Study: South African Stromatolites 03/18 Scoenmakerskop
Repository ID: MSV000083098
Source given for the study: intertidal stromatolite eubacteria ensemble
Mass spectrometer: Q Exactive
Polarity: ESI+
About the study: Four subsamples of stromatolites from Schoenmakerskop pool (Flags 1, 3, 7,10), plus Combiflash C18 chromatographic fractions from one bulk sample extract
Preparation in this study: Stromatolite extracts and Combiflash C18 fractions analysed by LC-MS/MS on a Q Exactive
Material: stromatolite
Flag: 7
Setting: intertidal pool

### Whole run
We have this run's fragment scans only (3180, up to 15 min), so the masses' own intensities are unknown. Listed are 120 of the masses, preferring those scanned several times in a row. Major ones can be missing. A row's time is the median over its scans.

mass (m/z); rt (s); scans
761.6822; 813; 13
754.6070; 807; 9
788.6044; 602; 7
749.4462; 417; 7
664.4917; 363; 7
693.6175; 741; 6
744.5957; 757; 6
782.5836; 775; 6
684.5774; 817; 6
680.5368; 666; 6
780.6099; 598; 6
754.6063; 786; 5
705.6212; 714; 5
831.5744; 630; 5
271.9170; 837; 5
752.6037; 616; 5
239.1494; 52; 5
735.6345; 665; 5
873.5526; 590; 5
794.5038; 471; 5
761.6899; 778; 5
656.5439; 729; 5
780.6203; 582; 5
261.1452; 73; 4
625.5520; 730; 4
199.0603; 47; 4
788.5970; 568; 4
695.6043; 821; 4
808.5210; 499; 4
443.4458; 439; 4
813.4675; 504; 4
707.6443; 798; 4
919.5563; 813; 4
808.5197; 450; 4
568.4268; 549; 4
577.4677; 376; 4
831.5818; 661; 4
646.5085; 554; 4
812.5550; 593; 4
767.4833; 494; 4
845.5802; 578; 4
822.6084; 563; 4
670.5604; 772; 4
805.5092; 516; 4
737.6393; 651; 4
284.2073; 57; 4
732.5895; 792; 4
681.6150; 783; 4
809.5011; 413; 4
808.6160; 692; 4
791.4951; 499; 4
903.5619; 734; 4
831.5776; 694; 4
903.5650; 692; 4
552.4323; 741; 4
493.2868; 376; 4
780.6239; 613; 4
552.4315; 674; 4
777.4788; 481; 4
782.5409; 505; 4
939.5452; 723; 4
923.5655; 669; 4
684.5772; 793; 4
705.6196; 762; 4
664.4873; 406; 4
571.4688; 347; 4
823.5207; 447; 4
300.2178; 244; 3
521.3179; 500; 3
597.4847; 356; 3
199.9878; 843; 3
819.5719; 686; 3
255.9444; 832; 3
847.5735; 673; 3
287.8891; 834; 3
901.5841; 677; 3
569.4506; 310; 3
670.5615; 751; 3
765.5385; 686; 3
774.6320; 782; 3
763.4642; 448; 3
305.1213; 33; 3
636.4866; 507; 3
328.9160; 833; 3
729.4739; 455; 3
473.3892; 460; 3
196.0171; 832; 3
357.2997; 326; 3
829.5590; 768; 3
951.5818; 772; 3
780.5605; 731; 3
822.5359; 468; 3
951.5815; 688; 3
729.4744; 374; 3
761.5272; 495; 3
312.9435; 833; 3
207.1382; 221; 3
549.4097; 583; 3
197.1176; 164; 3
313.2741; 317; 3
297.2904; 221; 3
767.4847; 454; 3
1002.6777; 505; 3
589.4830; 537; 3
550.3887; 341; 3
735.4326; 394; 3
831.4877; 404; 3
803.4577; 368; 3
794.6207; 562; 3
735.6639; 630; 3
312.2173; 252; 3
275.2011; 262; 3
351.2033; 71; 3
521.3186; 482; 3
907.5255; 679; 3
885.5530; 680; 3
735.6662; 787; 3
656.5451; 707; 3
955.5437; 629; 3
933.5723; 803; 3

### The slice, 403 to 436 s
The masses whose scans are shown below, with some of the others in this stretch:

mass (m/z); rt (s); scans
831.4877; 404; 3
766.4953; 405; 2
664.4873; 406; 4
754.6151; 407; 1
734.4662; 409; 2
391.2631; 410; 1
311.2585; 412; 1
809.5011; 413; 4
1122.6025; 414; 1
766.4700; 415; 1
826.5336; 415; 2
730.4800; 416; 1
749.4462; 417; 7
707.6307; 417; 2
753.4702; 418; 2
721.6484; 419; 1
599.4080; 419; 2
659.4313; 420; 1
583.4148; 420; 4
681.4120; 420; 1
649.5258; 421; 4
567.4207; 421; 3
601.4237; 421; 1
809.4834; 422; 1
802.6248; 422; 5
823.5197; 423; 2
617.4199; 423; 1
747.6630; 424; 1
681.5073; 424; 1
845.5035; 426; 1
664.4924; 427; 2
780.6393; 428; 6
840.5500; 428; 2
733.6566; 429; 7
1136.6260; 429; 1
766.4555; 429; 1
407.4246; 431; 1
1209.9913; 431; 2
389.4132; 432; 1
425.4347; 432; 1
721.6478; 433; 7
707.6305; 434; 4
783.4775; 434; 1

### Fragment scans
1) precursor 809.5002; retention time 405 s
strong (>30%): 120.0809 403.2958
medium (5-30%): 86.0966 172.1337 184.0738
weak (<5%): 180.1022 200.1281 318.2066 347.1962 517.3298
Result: By mass alone: 172.1337 C9H18NO2+, 120.0809 C8H10N+, 86.0966 C5H12N+. Commonly read as 120.0809 (phenylalanine immonium), though other structures fit. No formula scored well. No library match.

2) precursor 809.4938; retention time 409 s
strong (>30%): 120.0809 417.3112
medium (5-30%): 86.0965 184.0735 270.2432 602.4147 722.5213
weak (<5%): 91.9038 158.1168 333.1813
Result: By mass alone: 120.0809 C8H10N+, 86.0965 C5H12N+. Commonly read as 120.0809 (phenylalanine immonium), though other structures fit. No formula scored well. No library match.

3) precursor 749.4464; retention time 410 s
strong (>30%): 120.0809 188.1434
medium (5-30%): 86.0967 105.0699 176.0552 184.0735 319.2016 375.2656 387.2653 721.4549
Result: By mass alone: 120.0809 C8H10N+, 105.0699 C8H9+, 86.0967 C5H12N+. Commonly read as 120.0809 (phenylalanine immonium), though other structures fit. No formula scored well. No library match.

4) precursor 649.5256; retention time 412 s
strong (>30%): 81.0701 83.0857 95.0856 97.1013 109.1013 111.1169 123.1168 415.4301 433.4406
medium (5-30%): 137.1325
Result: C36H73O9+; most likely C36H72O9 as [M+H]+. No structure assigned. Confidence 0.99. Likely class: Fatty Acyls.
Possible structures for C36H72O9 [M+H]+ (probability): 1-(O-glucopyranosyl)-(1,3R,27S,29R)-triacontanetetrol, CC(O)CC(O)CCCCCCCCCCCCCCCCCCCCCCCC(O)CCOC1OC(CO)C(O)C(O)C1O: 0.53; something else: 0.47
Peak formulas, by exact mass: 137.1325: C10H17+; 123.1168: C9H15+; 111.1169: C8H15+; 109.1013: C8H13+; 97.1013: C7H13+; 95.0856: C7H11+; 83.0857: C6H11+; 81.0701: C6H9+

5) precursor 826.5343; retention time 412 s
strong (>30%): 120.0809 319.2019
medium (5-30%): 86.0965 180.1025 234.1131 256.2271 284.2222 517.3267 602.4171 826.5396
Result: By mass alone: 120.0809 C8H10N+, 86.0965 C5H12N+. Commonly read as 120.0809 (phenylalanine immonium), though other structures fit. No formula scored well. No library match.

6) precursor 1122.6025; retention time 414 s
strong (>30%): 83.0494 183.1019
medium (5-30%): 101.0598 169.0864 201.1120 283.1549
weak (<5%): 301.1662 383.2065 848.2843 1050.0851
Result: By mass alone: 101.0598 C5H9O2+, 83.0494 C5H7O+. No formula scored well. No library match.

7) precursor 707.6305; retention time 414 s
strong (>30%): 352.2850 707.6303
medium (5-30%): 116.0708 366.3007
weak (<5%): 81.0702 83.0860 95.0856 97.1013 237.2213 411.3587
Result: By mass alone: 116.0708 C5H10NO2+, 97.1013 C7H13+, 95.0856 C7H11+, 83.0860 C6H11+. Tentative formulas, best first: C43H83N2O5+ 0.48. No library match.

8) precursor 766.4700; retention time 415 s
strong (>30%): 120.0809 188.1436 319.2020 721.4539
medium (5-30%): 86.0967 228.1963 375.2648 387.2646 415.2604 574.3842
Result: By mass alone: 120.0809 C8H10N+, 86.0967 C5H12N+. Commonly read as 120.0809 (phenylalanine immonium), though other structures fit. No formula scored well. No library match.

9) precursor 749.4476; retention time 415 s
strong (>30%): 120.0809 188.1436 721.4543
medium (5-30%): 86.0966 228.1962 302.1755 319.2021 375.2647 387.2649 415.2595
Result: C42H61N4O8+; most likely C42H60N4O8 as [M+H]+. No structure assigned. Confidence 0.82. Likely class: Peptidomimetics. This scan alone may not settle the call.
Peak formulas, by exact mass: 721.4543: C41H61N4O7+ loss of CO; 415.2595: C24H35N2O4+; 387.2649: C23H35N2O3+; 375.2647: C22H35N2O3+; 319.2021: C18H27N2O3+; 302.1755: C18H24NO3+; 228.1962: C13H26NO2+; 188.1436: C13H18N+; 120.0809: C8H10N+; 86.0966: C5H12N+

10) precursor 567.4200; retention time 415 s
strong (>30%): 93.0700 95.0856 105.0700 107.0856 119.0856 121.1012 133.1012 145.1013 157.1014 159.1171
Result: The ion is C40H55O2+. Confidence 1.00. Likely class: Prenol lipids.
Peak formulas, by exact mass: 159.1171: C12H15+; 157.1014: C12H13+; 145.1013: C11H13+; 133.1012: C10H13+; 121.1012: C9H13+; 119.0856: C9H11+; 107.0856: C8H11+; 105.0700: C8H9+; 95.0856: C7H11+; 93.0700: C7H9+

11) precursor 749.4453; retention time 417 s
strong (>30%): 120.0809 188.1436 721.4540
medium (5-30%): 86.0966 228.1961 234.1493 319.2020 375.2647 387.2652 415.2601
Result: C42H61N4O8+; most likely C42H60N4O8 as [M+H]+. No structure assigned. This scan alone may not settle the call. Confidence 0.71.
Peak formulas, by exact mass: 721.4540: C41H61N4O7+ loss of CO; 415.2601: C24H35N2O4+; 387.2652: C23H35N2O3+; 375.2647: C22H35N2O3+; 319.2020: C18H27N2O3+; 234.1493: C14H20NO2+; 228.1961: C13H26NO2+; 188.1436: C13H18N+; 120.0809: C8H10N+; 86.0966: C5H12N+

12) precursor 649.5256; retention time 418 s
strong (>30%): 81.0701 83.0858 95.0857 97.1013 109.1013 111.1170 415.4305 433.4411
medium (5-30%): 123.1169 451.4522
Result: C36H73O9+; most likely C36H72O9 as [M+H]+. No structure assigned. Confidence 0.99. Likely class: Fatty Acyls.
Possible structures for C36H72O9 [M+H]+ (probability): 1-(O-glucopyranosyl)-(1,3R,27S,29R)-triacontanetetrol, CC(O)CC(O)CCCCCCCCCCCCCCCCCCCCCCCC(O)CCOC1OC(CO)C(O)C(O)C1O: 0.53; something else: 0.47
Peak formulas, by exact mass: 451.4522: C30H59O2+; 123.1169: C9H15+; 111.1170: C8H15+; 109.1013: C8H13+; 97.1013: C7H13+; 95.0857: C7H11+; 83.0858: C6H11+; 81.0701: C6H9+

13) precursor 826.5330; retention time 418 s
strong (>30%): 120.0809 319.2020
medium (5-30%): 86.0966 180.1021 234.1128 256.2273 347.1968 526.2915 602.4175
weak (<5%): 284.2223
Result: By mass alone: 120.0809 C8H10N+, 86.0966 C5H12N+. Commonly read as 120.0809 (phenylalanine immonium), though other structures fit. No formula scored well. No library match.

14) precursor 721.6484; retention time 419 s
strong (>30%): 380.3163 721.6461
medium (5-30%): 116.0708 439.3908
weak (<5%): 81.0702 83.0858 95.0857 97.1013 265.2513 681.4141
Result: By mass alone: 116.0708 C5H10NO2+, 97.1013 C7H13+, 83.0858 C6H11+. Tentative formulas, best first: C44H85N2O5+ 0.09. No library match.

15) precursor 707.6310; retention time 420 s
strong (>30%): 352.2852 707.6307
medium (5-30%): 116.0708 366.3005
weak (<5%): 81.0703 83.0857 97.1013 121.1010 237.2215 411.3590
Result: By mass alone: 116.0708 C5H10NO2+, 97.1013 C7H13+, 83.0857 C6H11+, 81.0703 C6H9+. Tentative formulas, best first: C43H83N2O5+ 0.43. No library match.

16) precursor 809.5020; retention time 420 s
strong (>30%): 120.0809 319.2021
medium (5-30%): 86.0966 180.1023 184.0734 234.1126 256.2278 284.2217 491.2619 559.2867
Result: By mass alone: 120.0809 C8H10N+, 86.0966 C5H12N+. Commonly read as 120.0809 (phenylalanine immonium), though other structures fit. No formula scored well. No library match.

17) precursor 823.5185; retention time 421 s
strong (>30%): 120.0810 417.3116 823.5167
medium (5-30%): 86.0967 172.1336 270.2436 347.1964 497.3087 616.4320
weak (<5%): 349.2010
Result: By mass alone: 172.1336 C9H18NO2+, 120.0810 C8H10N+, 86.0967 C5H12N+. Commonly read as 120.0810 (phenylalanine immonium), though other structures fit. No formula scored well. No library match.

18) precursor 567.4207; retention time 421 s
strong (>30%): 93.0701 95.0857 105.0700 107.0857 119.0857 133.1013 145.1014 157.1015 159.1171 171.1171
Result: The ion is C40H55O2+. Confidence 1.00. Likely class: Prenol lipids.
Peak formulas, by exact mass: 171.1171: C13H15+; 159.1171: C12H15+; 157.1015: C12H13+; 145.1014: C11H13+; 133.1013: C10H13+; 119.0857: C9H11+; 107.0857: C8H11+; 105.0700: C8H9+; 95.0857: C7H11+; 93.0701: C7H9+

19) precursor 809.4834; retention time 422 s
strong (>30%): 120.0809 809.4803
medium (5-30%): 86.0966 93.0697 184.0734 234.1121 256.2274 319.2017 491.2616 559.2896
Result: By mass alone: 120.0809 C8H10N+, 93.0697 C7H9+, 86.0966 C5H12N+. Commonly read as 120.0809 (phenylalanine immonium), though other structures fit. No formula scored well. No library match.

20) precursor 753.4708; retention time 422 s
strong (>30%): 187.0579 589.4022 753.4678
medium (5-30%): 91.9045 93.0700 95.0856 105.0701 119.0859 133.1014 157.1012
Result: C46H66NaO7+; most likely C46H66O7 as [M+Na]+. No structure assigned. Confidence 0.71. Likely class: Prenol lipids.
Possible structures for C46H66O7 [M+Na]+ (probability): Myxoxanthophyll, CC(C=CC=C(C)C=CC=C(C)C=CC(OC1OC(C)C(O)C(O)C1O)C(C)(C)O)=CC=CC=C(C)C=CC=C(C)C=CC1=C(C)CC(O)CC1(C)C: 0.13; something else: 0.87
Peak formulas, by exact mass: 753.4678: precursor; 589.4022: C40H54NaO2+; 187.0579: C6H12NaO5+; 157.1012: C12H13+; 133.1014: C10H13+; 119.0859: C9H11+; 105.0701: C8H9+; 95.0856: C7H11+; 93.0700: C7H9+

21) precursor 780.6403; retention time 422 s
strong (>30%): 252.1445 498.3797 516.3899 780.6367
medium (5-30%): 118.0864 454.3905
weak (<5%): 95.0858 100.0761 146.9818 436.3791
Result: By mass alone: 118.0864 C5H12NO2+, 100.0761 C5H10NO+. No formula scored well. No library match.

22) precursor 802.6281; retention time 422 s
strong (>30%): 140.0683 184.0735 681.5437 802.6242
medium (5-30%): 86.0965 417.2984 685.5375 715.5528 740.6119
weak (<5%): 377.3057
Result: Level 3: PC 37:1 | C45H88NO8P | [M+H]+.
Peak formulas, by exact mass: 802.6242: precursor; 681.5437: C37H78O8P+; 417.2984: C26H41O4+; 377.3057: C24H41O3+; 184.0735: C5H15NO4P+; 86.0965: C5H12N+

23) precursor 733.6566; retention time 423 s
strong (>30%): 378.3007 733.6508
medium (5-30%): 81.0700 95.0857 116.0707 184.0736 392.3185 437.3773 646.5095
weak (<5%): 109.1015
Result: By mass alone: 116.0707 C5H10NO2+, 109.1015 C8H13+, 95.0857 C7H11+, 81.0700 C6H9+. No formula scored well. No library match.

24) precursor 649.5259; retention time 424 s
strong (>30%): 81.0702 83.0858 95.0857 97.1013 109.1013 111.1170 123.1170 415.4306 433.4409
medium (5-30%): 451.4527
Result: C36H73O9+; most likely C36H72O9 as [M+H]+. No structure assigned. Confidence 0.99. Likely class: Fatty Acyls.
Possible structures for C36H72O9 [M+H]+ (probability): 1-(O-glucopyranosyl)-(1,3R,27S,29R)-triacontanetetrol, CC(O)CC(O)CCCCCCCCCCCCCCCCCCCCCCCC(O)CCOC1OC(CO)C(O)C(O)C1O: 0.53; something else: 0.47
Peak formulas, by exact mass: 451.4527: C30H59O2+; 123.1170: C9H15+; 111.1170: C8H15+; 109.1013: C8H13+; 97.1013: C7H13+; 95.0857: C7H11+; 83.0858: C6H11+; 81.0702: C6H9+

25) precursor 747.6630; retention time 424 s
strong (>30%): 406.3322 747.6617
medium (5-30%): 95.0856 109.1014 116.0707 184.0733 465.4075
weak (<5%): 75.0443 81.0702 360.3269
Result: By mass alone: 116.0707 C5H10NO2+, 109.1014 C8H13+, 95.0856 C7H11+, 81.0702 C6H9+, 75.0443 C3H7O2+. Tentative formulas, best first: C46H87N2O5+ 0.34. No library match.

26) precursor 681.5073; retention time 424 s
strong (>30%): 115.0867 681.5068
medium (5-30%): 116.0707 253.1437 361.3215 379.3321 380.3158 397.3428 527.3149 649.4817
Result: Losses from the precursor: CH4O to 649.4817. By mass alone: 116.0707 C5H10NO2+, 115.0867 C5H11N2O+. Tentative formulas, best first: C38H69N2O8+ 0.11. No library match.

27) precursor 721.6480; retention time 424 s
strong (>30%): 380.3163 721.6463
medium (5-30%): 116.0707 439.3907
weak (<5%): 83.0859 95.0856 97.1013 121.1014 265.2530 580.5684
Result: By mass alone: 121.1014 C9H13+, 116.0707 C5H10NO2+, 97.1013 C7H13+, 95.0856 C7H11+, 83.0859 C6H11+. Tentative formulas, best first: C44H85N2O5+ 0.16. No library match.

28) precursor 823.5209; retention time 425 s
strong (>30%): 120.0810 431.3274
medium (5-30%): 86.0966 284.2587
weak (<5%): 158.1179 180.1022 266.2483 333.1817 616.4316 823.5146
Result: Ion formula probably C46H71N4O9+. This ion alone may not settle the call. Confidence 0.67.
Peak formulas, by exact mass: 823.5146: precursor; 431.3274: C26H43N2O3+; 284.2587: C17H34NO2+; 158.1179: C8H16NO2+; 120.0810: C8H10N+; 86.0966: C5H12N+

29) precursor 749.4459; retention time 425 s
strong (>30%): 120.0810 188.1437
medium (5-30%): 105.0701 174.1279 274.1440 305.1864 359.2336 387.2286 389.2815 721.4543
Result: C42H61N4O8+; most likely C42H60N4O8 as [M+H]+. No structure assigned. Confidence 0.93. Likely class: Peptidomimetics.
Peak formulas, by exact mass: 721.4543: C41H61N4O7+ loss of CO; 389.2815: C23H37N2O3+; 387.2286: C22H31N2O4+; 359.2336: C21H31N2O3+; 305.1864: C17H25N2O3+; 274.1440: C16H20NO3+; 188.1437: C13H18N+; 174.1279: C12H16N+; 120.0810: C8H10N+; 105.0701: C8H9+

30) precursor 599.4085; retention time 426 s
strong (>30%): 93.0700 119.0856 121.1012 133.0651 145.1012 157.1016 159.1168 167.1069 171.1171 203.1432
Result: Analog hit: Astaxanthin | CC(C=CC=C(C)C=CC1C(C)C(=O)C(=O)CC1(C)C)=CC=CC=C(C)C=CC=C(C)C=CC1C(C)C(=O)C(=O)CC1(C)C | [M+H]+ | delta +2.0157 | +H2. Likely C40H54O4, observed as [M+H]+. Treat the relationship as a lead only.
Peak formulas, by exact mass: 203.1432: C14H19O+; 171.1171: C13H15+; 159.1168: C12H15+; 157.1016: C12H13+; 145.1012: C11H13+; 133.0651: C9H9O+; 121.1012: C9H13+; 119.0856: C9H11+; 93.0700: C7H9+

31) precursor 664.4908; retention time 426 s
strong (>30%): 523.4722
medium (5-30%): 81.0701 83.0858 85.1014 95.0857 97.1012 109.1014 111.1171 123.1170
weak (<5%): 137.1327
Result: Fragments are those of a phosphatidylethanolamine. Mass fits PE 30:0, C35H70NO8P, as [M+H]+.
Peak formulas, by exact mass: 523.4722: C33H63O4+; 137.1327: C10H17+; 123.1170: C9H15+; 111.1171: C8H15+; 109.1014: C8H13+; 97.1012: C7H13+; 95.0857: C7H11+; 85.1014: C6H13+; 83.0858: C6H11+; 81.0701: C6H9+

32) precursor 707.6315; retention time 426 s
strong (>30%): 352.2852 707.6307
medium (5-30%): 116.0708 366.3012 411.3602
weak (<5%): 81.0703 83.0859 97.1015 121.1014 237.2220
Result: By mass alone: 116.0708 C5H10NO2+, 97.1015 C7H13+, 83.0859 C6H11+. Tentative formulas, best first: C43H83N2O5+ 0.38. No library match.

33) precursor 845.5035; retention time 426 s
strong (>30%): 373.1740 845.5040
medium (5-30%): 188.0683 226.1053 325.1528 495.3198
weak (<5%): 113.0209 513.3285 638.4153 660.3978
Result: Ion formula probably C46H70N4NaO9+. This ion alone may not settle the call. Confidence 0.70.
Peak formulas, by exact mass: 845.5040: precursor; 325.1528: C17H22N2NaO3+; 226.1053: C9H17NNaO4+; 188.0683: C9H11NNaO2+

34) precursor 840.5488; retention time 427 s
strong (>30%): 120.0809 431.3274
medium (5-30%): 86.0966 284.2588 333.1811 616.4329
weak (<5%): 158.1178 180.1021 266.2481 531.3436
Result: Ion formula probably C46H74N5O9+. Confidence 0.71.
Peak formulas, by exact mass: 616.4329: C35H58N3O6+; 431.3274: C26H43N2O3+; 333.1811: C18H25N2O4+; 284.2588: C17H34NO2+; 158.1178: C8H16NO2+; 120.0809: C8H10N+; 86.0966: C5H12N+

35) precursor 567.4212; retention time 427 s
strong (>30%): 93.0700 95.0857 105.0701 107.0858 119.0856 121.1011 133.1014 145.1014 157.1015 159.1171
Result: The ion is C40H55O2+. Confidence 1.00. Likely class: Prenol lipids.
Peak formulas, by exact mass: 159.1171: C12H15+; 157.1015: C12H13+; 145.1014: C11H13+; 133.1014: C10H13+; 121.1011: C9H13+; 119.0856: C9H11+; 107.0858: C8H11+; 105.0701: C8H9+; 95.0857: C7H11+; 93.0700: C7H9+

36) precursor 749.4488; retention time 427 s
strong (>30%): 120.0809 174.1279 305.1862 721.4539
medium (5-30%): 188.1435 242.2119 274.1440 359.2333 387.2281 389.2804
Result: C42H61N4O8+; most likely C42H60N4O8 as [M+H]+. No structure assigned. Confidence 0.94. Likely class: Peptidomimetics.
Peak formulas, by exact mass: 721.4539: C41H61N4O7+ loss of CO; 389.2804: C23H37N2O3+; 387.2281: C22H31N2O4+; 359.2333: C21H31N2O3+; 305.1862: C17H25N2O3+; 274.1440: C16H20NO3+; 242.2119: C14H28NO2+; 188.1435: C13H18N+; 174.1279: C12H16N+; 120.0809: C8H10N+

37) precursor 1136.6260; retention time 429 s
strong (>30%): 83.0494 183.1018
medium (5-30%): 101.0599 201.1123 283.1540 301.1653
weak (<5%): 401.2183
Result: By mass alone: 101.0599 C5H9O2+, 83.0494 C5H7O+. No formula scored well. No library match.

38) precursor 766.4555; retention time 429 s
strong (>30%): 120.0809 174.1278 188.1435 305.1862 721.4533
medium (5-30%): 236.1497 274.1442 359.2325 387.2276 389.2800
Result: By mass alone: 174.1278 C12H16N+, 120.0809 C8H10N+. Commonly read as 120.0809 (phenylalanine immonium), though other structures fit. No formula scored well. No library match.

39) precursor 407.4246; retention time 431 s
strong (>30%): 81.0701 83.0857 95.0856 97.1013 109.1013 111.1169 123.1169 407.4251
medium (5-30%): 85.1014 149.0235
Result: The ion is C28H55O+. Confidence 0.97.
Peak formulas, by exact mass: 407.4251: precursor; 123.1169: C9H15+; 111.1169: C8H15+; 109.1013: C8H13+; 97.1013: C7H13+; 95.0856: C7H11+; 85.1014: C6H13+; 83.0857: C6H11+; 81.0701: C6H9+

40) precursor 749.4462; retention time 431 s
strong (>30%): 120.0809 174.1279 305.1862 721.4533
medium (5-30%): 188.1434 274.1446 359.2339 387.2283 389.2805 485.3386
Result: C42H61N4O8+; most likely C42H60N4O8 as [M+H]+. No structure assigned. Confidence 0.93. Likely class: Peptidomimetics.
Peak formulas, by exact mass: 721.4533: C41H61N4O7+ loss of CO; 485.3386: C29H45N2O4+; 389.2805: C23H37N2O3+; 387.2283: C22H31N2O4+; 359.2339: C21H31N2O3+; 305.1862: C17H25N2O3+; 274.1446: C16H20NO3+; 188.1434: C13H18N+; 174.1279: C12H16N+; 120.0809: C8H10N+

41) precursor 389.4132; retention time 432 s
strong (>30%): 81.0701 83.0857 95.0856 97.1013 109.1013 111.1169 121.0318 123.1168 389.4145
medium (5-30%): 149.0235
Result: Ion formula probably C28H53+. Confidence 0.65.
Peak formulas, by exact mass: 389.4145: precursor; 123.1168: C9H15+; 111.1169: C8H15+; 109.1013: C8H13+; 97.1013: C7H13+; 95.0856: C7H11+; 83.0857: C6H11+; 81.0701: C6H9+

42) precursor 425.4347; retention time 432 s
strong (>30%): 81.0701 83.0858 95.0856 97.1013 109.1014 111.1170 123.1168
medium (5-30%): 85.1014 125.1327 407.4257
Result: C28H57O2+; most likely C28H56O2 as [M+H]+. No structure assigned. Confidence 0.86. Likely class: Fatty Acyls.
Possible structures for C28H56O2 [M+H]+ (probability): octacos-11-ene-1,28-diol, OCCCCCCCCCCC=CCCCCCCCCCCCCCCCCO: 0.05; 16-hydroxy-26-methylheptacosan-2-one, CC(=O)CCCCCCCCCCCCCC(O)CCCCCCCCCC(C)C: 0.04; octacos-10-ene-1,12-diol, CCCCCCCCCCCCCCCCC(O)C=CCCCCCCCCCO: 0.04; 5-hydroxyoctacosan-9-one, CCCCCCCCCCCCCCCCCCCC(=O)CCCC(O)CCCC: 0.03; something else: 0.84
Peak formulas, by exact mass: 407.4257: C28H55O+ loss of H2O; 125.1327: C9H17+; 123.1168: C9H15+; 111.1170: C8H15+; 109.1014: C8H13+; 97.1013: C7H13+; 95.0856: C7H11+; 85.1014: C6H13+; 83.0858: C6H11+; 81.0701: C6H9+

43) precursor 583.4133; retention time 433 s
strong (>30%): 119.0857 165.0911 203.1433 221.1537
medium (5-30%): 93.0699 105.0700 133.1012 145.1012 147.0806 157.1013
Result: C40H55O3+; most likely C40H54O3 as [M+H]+. No structure assigned. Confidence 0.78. Likely class: Prenol lipids.
Peak formulas, by exact mass: 221.1537: C14H21O2+; 203.1433: C14H19O+; 165.0911: C10H13O2+; 157.1013: C12H13+; 147.0806: C10H11O+; 145.1012: C11H13+; 133.1012: C10H13+; 119.0857: C9H11+; 105.0700: C8H9+; 93.0699: C7H9+

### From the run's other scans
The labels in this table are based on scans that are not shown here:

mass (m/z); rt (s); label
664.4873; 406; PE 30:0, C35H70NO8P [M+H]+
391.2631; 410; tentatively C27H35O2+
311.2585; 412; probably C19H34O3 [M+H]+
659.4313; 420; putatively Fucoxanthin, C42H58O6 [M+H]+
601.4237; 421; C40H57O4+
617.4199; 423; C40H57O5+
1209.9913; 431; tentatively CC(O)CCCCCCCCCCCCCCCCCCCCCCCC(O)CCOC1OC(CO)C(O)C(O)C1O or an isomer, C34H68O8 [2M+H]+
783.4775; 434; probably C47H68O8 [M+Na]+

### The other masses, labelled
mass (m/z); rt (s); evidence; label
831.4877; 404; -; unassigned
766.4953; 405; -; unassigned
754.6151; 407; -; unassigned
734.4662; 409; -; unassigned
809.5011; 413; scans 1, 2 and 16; unassigned
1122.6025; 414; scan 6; unassigned
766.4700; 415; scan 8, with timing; probably [M+NH4]+ of the molecule that gives 749.4462 (C42H60N4O8)
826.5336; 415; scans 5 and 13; unassigned
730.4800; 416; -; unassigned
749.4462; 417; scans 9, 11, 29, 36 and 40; probably C42H60N4O8 [M+H]+
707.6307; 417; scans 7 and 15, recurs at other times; unassigned (perhaps background, or a peak's tail)
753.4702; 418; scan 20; probably C46H66O7 [M+Na]+
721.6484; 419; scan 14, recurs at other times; unassigned (perhaps background, or a peak's tail)
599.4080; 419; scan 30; probably C40H54O4 [M+H]+
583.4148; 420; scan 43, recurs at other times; probably C40H54O3 [M+H]+ (perhaps background, or a peak's tail)
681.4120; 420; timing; probably [M+Na]+ of the molecule that gives 659.4313 (putatively Fucoxanthin)
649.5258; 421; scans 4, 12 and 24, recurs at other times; probably C36H72O9 [M+H]+ (perhaps background, or a peak's tail)
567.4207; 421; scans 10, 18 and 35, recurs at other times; C40H55O2+ (perhaps background, or a peak's tail)
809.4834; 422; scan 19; unassigned
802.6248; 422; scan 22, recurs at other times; PC 37:1, C45H88NO8P [M+H]+ (perhaps background, or a peak's tail)
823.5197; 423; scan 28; tentatively C46H71N4O9+
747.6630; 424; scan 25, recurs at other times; unassigned (perhaps background, or a peak's tail)
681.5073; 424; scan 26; unassigned
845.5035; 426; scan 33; tentatively C46H70N4NaO9+
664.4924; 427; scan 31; PE 30:0, C35H70NO8P [M+H]+
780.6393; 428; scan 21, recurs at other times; unassigned (perhaps background, or a peak's tail)
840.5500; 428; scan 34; tentatively C46H74N5O9+
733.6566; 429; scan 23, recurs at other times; unassigned (perhaps background, or a peak's tail)
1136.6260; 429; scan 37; unassigned
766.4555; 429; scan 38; unassigned
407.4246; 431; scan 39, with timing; probably [M+H-H2O]+ of the molecule that gives 425.4347 (C28H56O2)
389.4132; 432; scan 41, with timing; probably [M+H-2H2O]+ of the molecule that gives 425.4347 (C28H56O2)
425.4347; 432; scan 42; probably C28H56O2 [M+H]+
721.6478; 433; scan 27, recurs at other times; unassigned (perhaps background, or a peak's tail)
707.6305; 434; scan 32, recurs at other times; unassigned (perhaps background, or a peak's tail)

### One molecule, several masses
- At 417 s, 2 masses probably come from one molecule, C42H60N4O8: 749.4462 [M+H]+ and 766.4700 [M+NH4]+.
- At 420 s, 2 masses probably come from one molecule, putatively Fucoxanthin (C42H58O6): 659.4313 [M+H]+ and 681.4120 [M+Na]+.
- At 432 s, 3 masses probably come from one molecule, C28H56O2: 425.4347 [M+H]+, 407.4246 [M+H-H2O]+ and 389.4132 [M+H-2H2O]+.